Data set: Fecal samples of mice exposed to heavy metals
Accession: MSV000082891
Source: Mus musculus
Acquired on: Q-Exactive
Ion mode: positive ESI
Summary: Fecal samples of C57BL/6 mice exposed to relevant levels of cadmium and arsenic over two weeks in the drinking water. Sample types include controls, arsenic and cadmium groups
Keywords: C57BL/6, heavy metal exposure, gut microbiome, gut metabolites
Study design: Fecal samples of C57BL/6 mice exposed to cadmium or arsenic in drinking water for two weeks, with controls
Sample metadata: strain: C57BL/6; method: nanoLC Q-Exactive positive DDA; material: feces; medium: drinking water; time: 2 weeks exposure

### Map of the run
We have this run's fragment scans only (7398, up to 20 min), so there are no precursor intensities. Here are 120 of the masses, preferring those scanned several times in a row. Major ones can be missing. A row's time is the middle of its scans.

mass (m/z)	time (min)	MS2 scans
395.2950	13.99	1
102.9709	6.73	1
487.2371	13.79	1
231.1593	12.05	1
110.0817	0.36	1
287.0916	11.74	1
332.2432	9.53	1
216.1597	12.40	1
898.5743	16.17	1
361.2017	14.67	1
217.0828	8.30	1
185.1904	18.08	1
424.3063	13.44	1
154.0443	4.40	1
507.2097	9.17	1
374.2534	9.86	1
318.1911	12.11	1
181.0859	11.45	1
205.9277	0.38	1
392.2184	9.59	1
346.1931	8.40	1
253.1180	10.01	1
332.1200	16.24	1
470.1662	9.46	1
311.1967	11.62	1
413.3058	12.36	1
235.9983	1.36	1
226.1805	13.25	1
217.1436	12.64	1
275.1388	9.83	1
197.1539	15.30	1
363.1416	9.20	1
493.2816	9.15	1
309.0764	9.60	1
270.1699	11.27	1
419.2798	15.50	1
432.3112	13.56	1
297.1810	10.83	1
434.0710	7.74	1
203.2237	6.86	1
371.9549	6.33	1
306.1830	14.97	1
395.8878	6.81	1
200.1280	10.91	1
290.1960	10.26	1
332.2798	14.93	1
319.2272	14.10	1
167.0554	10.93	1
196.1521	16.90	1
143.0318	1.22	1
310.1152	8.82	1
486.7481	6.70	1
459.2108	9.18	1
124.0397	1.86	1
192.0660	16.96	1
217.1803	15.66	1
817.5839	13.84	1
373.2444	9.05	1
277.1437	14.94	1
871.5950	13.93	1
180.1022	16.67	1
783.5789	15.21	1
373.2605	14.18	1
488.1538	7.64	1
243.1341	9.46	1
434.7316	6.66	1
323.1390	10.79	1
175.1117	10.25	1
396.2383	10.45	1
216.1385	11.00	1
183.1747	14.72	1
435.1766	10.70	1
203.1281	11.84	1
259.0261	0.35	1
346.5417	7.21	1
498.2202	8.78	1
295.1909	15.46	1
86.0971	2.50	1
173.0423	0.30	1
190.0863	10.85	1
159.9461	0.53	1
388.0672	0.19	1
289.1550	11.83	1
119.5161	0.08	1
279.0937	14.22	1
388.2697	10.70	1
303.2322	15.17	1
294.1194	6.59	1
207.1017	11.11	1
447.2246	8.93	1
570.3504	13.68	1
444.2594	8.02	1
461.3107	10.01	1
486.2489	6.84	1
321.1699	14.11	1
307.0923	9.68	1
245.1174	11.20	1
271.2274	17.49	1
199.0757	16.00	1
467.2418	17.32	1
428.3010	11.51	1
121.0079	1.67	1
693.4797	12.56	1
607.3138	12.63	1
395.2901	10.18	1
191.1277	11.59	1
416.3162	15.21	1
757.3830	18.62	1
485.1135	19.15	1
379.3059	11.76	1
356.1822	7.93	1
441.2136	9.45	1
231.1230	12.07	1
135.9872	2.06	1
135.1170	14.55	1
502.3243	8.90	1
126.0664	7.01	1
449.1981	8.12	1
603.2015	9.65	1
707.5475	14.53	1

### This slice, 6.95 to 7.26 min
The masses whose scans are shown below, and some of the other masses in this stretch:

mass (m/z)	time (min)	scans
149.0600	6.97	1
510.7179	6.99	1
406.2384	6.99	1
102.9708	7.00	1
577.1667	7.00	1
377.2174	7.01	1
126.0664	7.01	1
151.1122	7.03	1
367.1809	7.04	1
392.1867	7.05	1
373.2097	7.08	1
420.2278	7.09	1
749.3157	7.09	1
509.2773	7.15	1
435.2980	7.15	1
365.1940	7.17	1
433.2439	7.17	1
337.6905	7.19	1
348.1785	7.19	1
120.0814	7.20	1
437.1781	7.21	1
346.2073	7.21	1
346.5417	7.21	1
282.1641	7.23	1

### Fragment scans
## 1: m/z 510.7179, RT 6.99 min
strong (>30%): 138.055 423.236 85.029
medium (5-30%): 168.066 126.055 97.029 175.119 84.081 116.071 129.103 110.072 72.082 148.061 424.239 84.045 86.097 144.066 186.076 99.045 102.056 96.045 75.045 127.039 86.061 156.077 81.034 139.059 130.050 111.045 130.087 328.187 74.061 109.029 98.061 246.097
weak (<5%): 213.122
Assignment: Small ions: 156.077 C6H10N3O2+, 144.066 C6H10NO3+, 130.050 C5H8NO3+, 116.071 C5H10NO2+, 111.045 C6H7O2+, 110.072 C5H8N3+, 102.056 C4H8NO2+, 99.045 C5H7O2+, 98.061 C5H8NO+, 97.029 C5H5O2+, 96.045 C5H6NO+, 86.097 C5H12N+, 86.061 C4H8NO+, 85.029 C4H5O2+, 84.081 C5H10N+, 84.045 C4H6NO+, 81.034 C5H5O+, 75.045 C3H7O2+, 74.061 C3H8NO+, 72.082 C4H10N+. Possible markers: 84.081 (lysine or pipecolate immonium).

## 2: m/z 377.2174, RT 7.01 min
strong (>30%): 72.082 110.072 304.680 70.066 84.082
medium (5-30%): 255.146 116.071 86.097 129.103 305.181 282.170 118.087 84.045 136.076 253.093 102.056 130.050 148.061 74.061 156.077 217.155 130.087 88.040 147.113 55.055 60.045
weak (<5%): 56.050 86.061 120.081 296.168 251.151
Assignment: Small ions: 156.077 C6H10N3O2+, 147.113 C6H15N2O2+, 130.087 C6H12NO2+, 130.050 C5H8NO3+, 118.087 C5H12NO2+, 116.071 C5H10NO2+, 110.072 C5H8N3+, 102.056 C4H8NO2+, 88.040 C3H6NO2+, 86.097 C5H12N+, 84.082 C5H10N+, 84.045 C4H6NO+, 74.061 C3H8NO+, 72.082 C4H10N+, 70.066 C4H8N+, 60.045 C2H6NO+, 55.055 C4H7+. Possible markers: 110.072 (histidine immonium), 86.097 (leucine or isoleucine immonium), 84.082 (lysine or pipecolate immonium).

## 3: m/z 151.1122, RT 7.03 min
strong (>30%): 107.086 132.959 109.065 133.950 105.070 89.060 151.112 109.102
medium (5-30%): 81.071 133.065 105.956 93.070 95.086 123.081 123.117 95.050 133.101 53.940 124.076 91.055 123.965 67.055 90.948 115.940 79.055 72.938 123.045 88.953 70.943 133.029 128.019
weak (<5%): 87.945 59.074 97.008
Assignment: The ion is C10H15O+.
Assigned peaks: 67.055 C5H7+ (loss of C5H8O); 79.055 C6H7+ (loss of C4H8O); 81.071 C6H9+ (loss of C4H6O); 91.055 C7H7+ (loss of C3H8O); 93.070 C7H9+ (loss of C3H6O); 95.050 C6H7O+ (loss of C4H8); 95.086 C7H11+ (loss of C3H4O); 105.070 C8H9+ (loss of C2H6O); 107.086 C8H11+ (loss of C2H4O); 109.065 C7H9O+ (loss of C3H6); 109.102 C8H13+ (loss of C2H2O); 123.081 C8H11O+ (loss of C2H4); 123.117 C9H15+ (loss of CO); 133.101 C10H13+ (loss of H2O); 151.112 precursor

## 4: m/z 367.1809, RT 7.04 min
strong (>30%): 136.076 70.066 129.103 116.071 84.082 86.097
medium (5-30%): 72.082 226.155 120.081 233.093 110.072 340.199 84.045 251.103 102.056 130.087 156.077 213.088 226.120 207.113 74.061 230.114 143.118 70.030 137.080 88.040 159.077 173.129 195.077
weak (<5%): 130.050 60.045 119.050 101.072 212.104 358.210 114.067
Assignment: Small ions: 173.129 C8H17N2O2+, 159.077 C6H11N2O3+, 156.077 C6H10N3O2+, 120.081 C8H10N+, 116.071 C5H10NO2+, 110.072 C5H8N3+, 102.056 C4H8NO2+, 88.040 C3H6NO2+, 86.097 C5H12N+, 84.082 C5H10N+, 84.045 C4H6NO+, 74.061 C3H8NO+, 72.082 C4H10N+, 70.066 C4H8N+, 70.030 C3H4NO+. Possible markers: 120.081 (phenylalanine immonium), 110.072 (histidine immonium), 86.097 (leucine or isoleucine immonium).

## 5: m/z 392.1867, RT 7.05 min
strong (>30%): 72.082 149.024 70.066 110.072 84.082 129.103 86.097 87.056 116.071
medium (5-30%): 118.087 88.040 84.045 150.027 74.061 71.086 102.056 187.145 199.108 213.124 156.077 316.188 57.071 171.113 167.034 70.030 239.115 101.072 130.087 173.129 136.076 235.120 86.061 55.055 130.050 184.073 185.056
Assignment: Small ions: 156.077 C6H10N3O2+, 130.050 C5H8NO3+, 129.103 C6H13N2O+, 118.087 C5H12NO2+, 116.071 C5H10NO2+, 102.056 C4H8NO2+, 101.072 C4H9N2O+, 88.040 C3H6NO2+, 87.056 C3H7N2O+, 86.097 C5H12N+, 86.061 C4H8NO+, 84.082 C5H10N+, 84.045 C4H6NO+, 74.061 C3H8NO+, 72.082 C4H10N+, 71.086 C5H11+, 70.066 C4H8N+, 70.030 C3H4NO+, 57.071 C4H9+, 55.055 C4H7+. Possible markers: 84.082 (lysine or pipecolate immonium), 84.045 (glutamate or glutamine fragment), 70.066 (proline immonium).

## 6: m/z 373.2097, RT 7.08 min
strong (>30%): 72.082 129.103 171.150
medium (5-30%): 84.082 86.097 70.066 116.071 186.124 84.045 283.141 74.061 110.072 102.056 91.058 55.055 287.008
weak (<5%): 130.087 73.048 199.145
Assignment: Small ions: 116.071 C5H10NO2+, 110.072 C5H8N3+, 102.056 C4H8NO2+, 86.097 C5H12N+, 84.082 C5H10N+, 84.045 C4H6NO+, 74.061 C3H8NO+, 72.082 C4H10N+, 70.066 C4H8N+, 55.055 C4H7+. Possible markers: 86.097 (leucine or isoleucine immonium), 84.082 (lysine or pipecolate immonium), 70.066 (proline immonium).

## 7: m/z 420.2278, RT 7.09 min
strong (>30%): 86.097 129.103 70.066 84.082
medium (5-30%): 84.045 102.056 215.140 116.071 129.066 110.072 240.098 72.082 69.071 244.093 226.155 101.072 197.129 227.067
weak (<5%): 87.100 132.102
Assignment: Candidate ion formulas, none certain: C17H34N5O5S+, score 0.13. Small ions: 129.066 C5H9N2O2+, 116.071 C5H10NO2+, 110.072 C5H8N3+, 102.056 C4H8NO2+, 101.072 C4H9N2O+, 86.097 C5H12N+, 84.082 C5H10N+, 84.045 C4H6NO+, 72.082 C4H10N+, 70.066 C4H8N+, 69.071 C5H9+. Possible markers: 86.097 (leucine or isoleucine immonium), 84.082 (lysine or pipecolate immonium), 84.045 (glutamate or glutamine fragment).

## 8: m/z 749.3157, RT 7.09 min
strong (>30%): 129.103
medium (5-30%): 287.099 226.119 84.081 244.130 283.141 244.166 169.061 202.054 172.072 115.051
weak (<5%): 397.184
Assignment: Small ions: 172.072 C6H10N3O3+, 169.061 C7H9N2O3+, 115.051 C4H7N2O2+, 84.081 C5H10N+. Possible markers: 84.081 (lysine or pipecolate immonium).

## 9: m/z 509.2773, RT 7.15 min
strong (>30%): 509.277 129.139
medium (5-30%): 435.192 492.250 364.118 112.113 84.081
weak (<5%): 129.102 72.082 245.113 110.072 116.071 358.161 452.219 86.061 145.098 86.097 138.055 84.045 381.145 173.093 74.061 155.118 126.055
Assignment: C28H37N4O5+; most likely C28H36N4O5 as [M+H]+. No structure assigned.
Assigned peaks: 72.082 C4H10N+; 74.061 C3H8NO+; 84.045 C4H6NO+; 84.081 C5H10N+; 86.061 C4H8NO+; 86.097 C5H12N+; 110.072 C5H8N3+; 112.113 C7H14N+; 116.071 C5H10NO2+; 126.055 C6H8NO2+; 129.102 C6H13N2O+; 129.139 C7H17N2+; 138.055 C7H8NO2+; 145.098 C6H13N2O2+; 155.118 C8H15N2O+; 173.093 C7H13N2O3+; 245.113 C10H17N2O5+; 381.145 C21H21N2O5+; 435.192 C25H27N2O5+ (loss of C3H10N2); 452.219 C25H30N3O5+ (loss of C3H7N); 492.250 C28H34N3O5+ (loss of NH3); 509.277 precursor

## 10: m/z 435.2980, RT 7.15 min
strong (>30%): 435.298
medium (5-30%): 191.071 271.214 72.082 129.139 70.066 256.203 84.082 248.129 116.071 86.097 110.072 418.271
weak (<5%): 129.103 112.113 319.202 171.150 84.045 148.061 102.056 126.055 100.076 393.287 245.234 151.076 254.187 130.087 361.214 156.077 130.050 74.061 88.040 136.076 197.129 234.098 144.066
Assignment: C23H39N4O4+ fits the precursor's mass; [M+H]+ of C23H38N4O4. Structure not assigned.
Assigned peaks: 70.066 C4H8N+; 72.082 C4H10N+; 74.061 C3H8NO+; 84.045 C4H6NO+; 84.082 C5H10N+; 86.097 C5H12N+; 88.040 C3H6NO2+; 100.076 C5H10NO+; 102.056 C4H8NO2+; 110.072 C5H8N3+; 112.113 C7H14N+; 116.071 C5H10NO2+; 126.055 C6H8NO2+; 129.103 C6H13N2O+; 129.139 C7H17N2+; 130.050 C5H8NO3+; 130.087 C6H12NO2+; 136.076 C8H10NO+; 144.066 C6H10NO3+; 148.061 C5H10NO4+; 151.076 C9H11O2+; 156.077 C6H10N3O2+; 171.150 C9H19N2O+; 191.071 C11H11O3+; 197.129 C10H17N2O2+; 245.234 C12H29N4O+; 248.129 C14H18NO3+; 254.187 C13H24N3O2+; 256.203 C13H26N3O2+; 271.214 C13H27N4O2+; 319.202 C18H27N2O3+; 361.214 C20H29N2O4+ (loss of C3H10N2); 393.287 C21H37N4O3+ (loss of C2H2O); 418.271 C23H36N3O4+ (loss of NH3); 435.298 precursor

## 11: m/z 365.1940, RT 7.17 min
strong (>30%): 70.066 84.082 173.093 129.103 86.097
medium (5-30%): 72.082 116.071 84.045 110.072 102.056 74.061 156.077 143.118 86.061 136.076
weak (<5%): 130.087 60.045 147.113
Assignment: Candidate ion formulas, none certain: C16H25N6O4+, score 0.15. Small ions: 173.093 C7H13N2O3+, 156.077 C6H10N3O2+, 116.071 C5H10NO2+, 102.056 C4H8NO2+, 86.097 C5H12N+, 86.061 C4H8NO+, 84.082 C5H10N+, 84.045 C4H6NO+, 74.061 C3H8NO+, 72.082 C4H10N+, 70.066 C4H8N+. Possible markers: 86.097 (leucine or isoleucine immonium), 84.082 (lysine or pipecolate immonium), 70.066 (proline immonium).

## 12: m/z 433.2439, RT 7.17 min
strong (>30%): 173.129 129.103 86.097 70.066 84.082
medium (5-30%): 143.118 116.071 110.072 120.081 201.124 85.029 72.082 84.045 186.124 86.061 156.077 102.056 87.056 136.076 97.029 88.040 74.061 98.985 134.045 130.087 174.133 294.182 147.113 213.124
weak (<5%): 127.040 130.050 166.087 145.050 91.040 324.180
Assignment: Small ions: 156.077 C6H10N3O2+, 147.113 C6H15N2O2+, 120.081 C8H10N+, 116.071 C5H10NO2+, 102.056 C4H8NO2+, 97.029 C5H5O2+, 88.040 C3H6NO2+, 87.056 C3H7N2O+, 86.097 C5H12N+, 86.061 C4H8NO+, 85.029 C4H5O2+, 84.082 C5H10N+, 84.045 C4H6NO+, 74.061 C3H8NO+, 72.082 C4H10N+, 70.066 C4H8N+. Possible markers: 120.081 (phenylalanine immonium), 86.097 (leucine or isoleucine immonium), 84.082 (lysine or pipecolate immonium).

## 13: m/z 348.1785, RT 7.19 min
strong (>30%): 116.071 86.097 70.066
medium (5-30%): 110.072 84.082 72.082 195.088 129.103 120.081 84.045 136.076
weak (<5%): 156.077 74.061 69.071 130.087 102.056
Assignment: Small ions: 120.081 C8H10N+, 116.071 C5H10NO2+, 110.072 C5H8N3+, 86.097 C5H12N+, 84.082 C5H10N+, 84.045 C4H6NO+, 72.082 C4H10N+, 70.066 C4H8N+. Possible markers: 110.072 (histidine immonium), 86.097 (leucine or isoleucine immonium), 84.082 (lysine or pipecolate immonium).

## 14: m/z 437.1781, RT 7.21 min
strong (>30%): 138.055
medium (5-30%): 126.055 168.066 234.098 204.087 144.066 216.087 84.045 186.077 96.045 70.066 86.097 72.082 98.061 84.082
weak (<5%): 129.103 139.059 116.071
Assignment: [M+H]+ of C17H28N2O11; a weak lead is (NAG)(anMUR)-None, CC(=O)NC1C(OC2C3COC(O3)C(N)C2OC(C)C(=O)O)OC(CO)C(O)C1O or something close to it. Likely class: Organooxygen compounds.
Chance of each structure for C17H28N2O11 [M+H]+: (NAG)(anMUR)-None, CC(=O)NC1C(OC2C3COC(O3)C(N)C2OC(C)C(=O)O)OC(CO)C(O)C1O 0.10; other 0.90
Assigned peaks: 70.066 C4H8N+; 72.082 C4H10N+; 84.045 C4H6NO+; 84.082 C5H10N+; 86.097 C5H12N+; 96.045 C5H6NO+; 98.061 C5H8NO+; 116.071 C5H10NO2+; 126.055 C6H8NO2+; 129.103 C6H13N2O+; 138.055 C7H8NO2+; 144.066 C6H10NO3+; 168.066 C8H10NO3+; 186.077 C8H12NO4+; 204.087 C8H14NO5+; 216.087 C9H14NO5+; 234.098 C9H16NO6+

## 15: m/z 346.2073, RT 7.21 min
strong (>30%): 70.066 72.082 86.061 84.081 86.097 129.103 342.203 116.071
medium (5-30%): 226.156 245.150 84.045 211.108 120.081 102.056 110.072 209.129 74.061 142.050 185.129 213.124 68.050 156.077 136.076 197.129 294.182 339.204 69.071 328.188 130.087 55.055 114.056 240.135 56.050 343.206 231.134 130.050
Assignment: Small ions: 156.077 C6H10N3O2+, 142.050 C6H8NO3+, 130.050 C5H8NO3+, 120.081 C8H10N+, 116.071 C5H10NO2+, 114.056 C5H8NO2+, 110.072 C5H8N3+, 102.056 C4H8NO2+, 86.097 C5H12N+, 86.061 C4H8NO+, 84.081 C5H10N+, 84.045 C4H6NO+, 74.061 C3H8NO+, 72.082 C4H10N+, 70.066 C4H8N+, 69.071 C5H9+, 68.050 C4H6N+, 56.050 C3H6N+, 55.055 C4H7+. Possible markers: 120.081 (phenylalanine immonium), 110.072 (histidine immonium), 86.097 (leucine or isoleucine immonium).

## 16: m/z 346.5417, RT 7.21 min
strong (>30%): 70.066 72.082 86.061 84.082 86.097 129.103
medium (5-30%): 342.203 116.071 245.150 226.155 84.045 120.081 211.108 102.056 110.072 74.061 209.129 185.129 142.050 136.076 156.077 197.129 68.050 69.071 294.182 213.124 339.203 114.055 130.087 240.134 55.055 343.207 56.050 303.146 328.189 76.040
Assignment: Small ions: 142.050 C6H8NO3+, 120.081 C8H10N+, 116.071 C5H10NO2+, 114.055 C5H8NO2+, 110.072 C5H8N3+, 102.056 C4H8NO2+, 86.097 C5H12N+, 86.061 C4H8NO+, 84.082 C5H10N+, 84.045 C4H6NO+, 76.040 C2H6NO2+, 74.061 C3H8NO+, 72.082 C4H10N+, 70.066 C4H8N+, 69.071 C5H9+, 68.050 C4H6N+, 56.050 C3H6N+, 55.055 C4H7+. Possible markers: 120.081 (phenylalanine immonium), 110.072 (histidine immonium), 86.097 (leucine or isoleucine immonium).

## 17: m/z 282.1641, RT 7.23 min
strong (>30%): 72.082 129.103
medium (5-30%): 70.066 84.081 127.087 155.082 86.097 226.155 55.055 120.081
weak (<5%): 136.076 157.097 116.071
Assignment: Candidate ion formulas, none certain: C14H24N3OS+, score 0.29. Small ions: 120.081 C8H10N+, 86.097 C5H12N+, 84.081 C5H10N+, 72.082 C4H10N+, 70.066 C4H8N+, 55.055 C4H7+. Possible markers: 84.081 (lysine or pipecolate immonium), 70.066 (proline immonium).

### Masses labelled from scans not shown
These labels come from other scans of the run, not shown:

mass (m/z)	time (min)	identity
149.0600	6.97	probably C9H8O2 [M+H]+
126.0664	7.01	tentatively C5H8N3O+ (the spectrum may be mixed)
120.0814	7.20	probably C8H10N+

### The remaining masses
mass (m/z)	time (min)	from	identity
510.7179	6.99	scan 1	unassigned
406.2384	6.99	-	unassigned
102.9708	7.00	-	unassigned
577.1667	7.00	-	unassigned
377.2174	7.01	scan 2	unassigned
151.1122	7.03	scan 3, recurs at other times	C10H15O+ (perhaps background, or a peak's tail)
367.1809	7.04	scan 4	unassigned
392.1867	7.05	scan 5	unassigned
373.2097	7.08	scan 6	unassigned
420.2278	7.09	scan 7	unassigned
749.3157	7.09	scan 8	unassigned
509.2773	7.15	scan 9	probably C28H36N4O5 [M+H]+
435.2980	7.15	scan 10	probably C23H38N4O4 [M+H]+
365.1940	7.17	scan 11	unassigned
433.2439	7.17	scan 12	unassigned
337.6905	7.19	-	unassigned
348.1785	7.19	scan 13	unassigned
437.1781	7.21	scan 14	tentatively (NAG)(anMUR)-None or an isomer, C17H28N2O11 [M+H]+
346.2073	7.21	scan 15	unassigned
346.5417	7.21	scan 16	unassigned
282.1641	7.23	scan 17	unassigned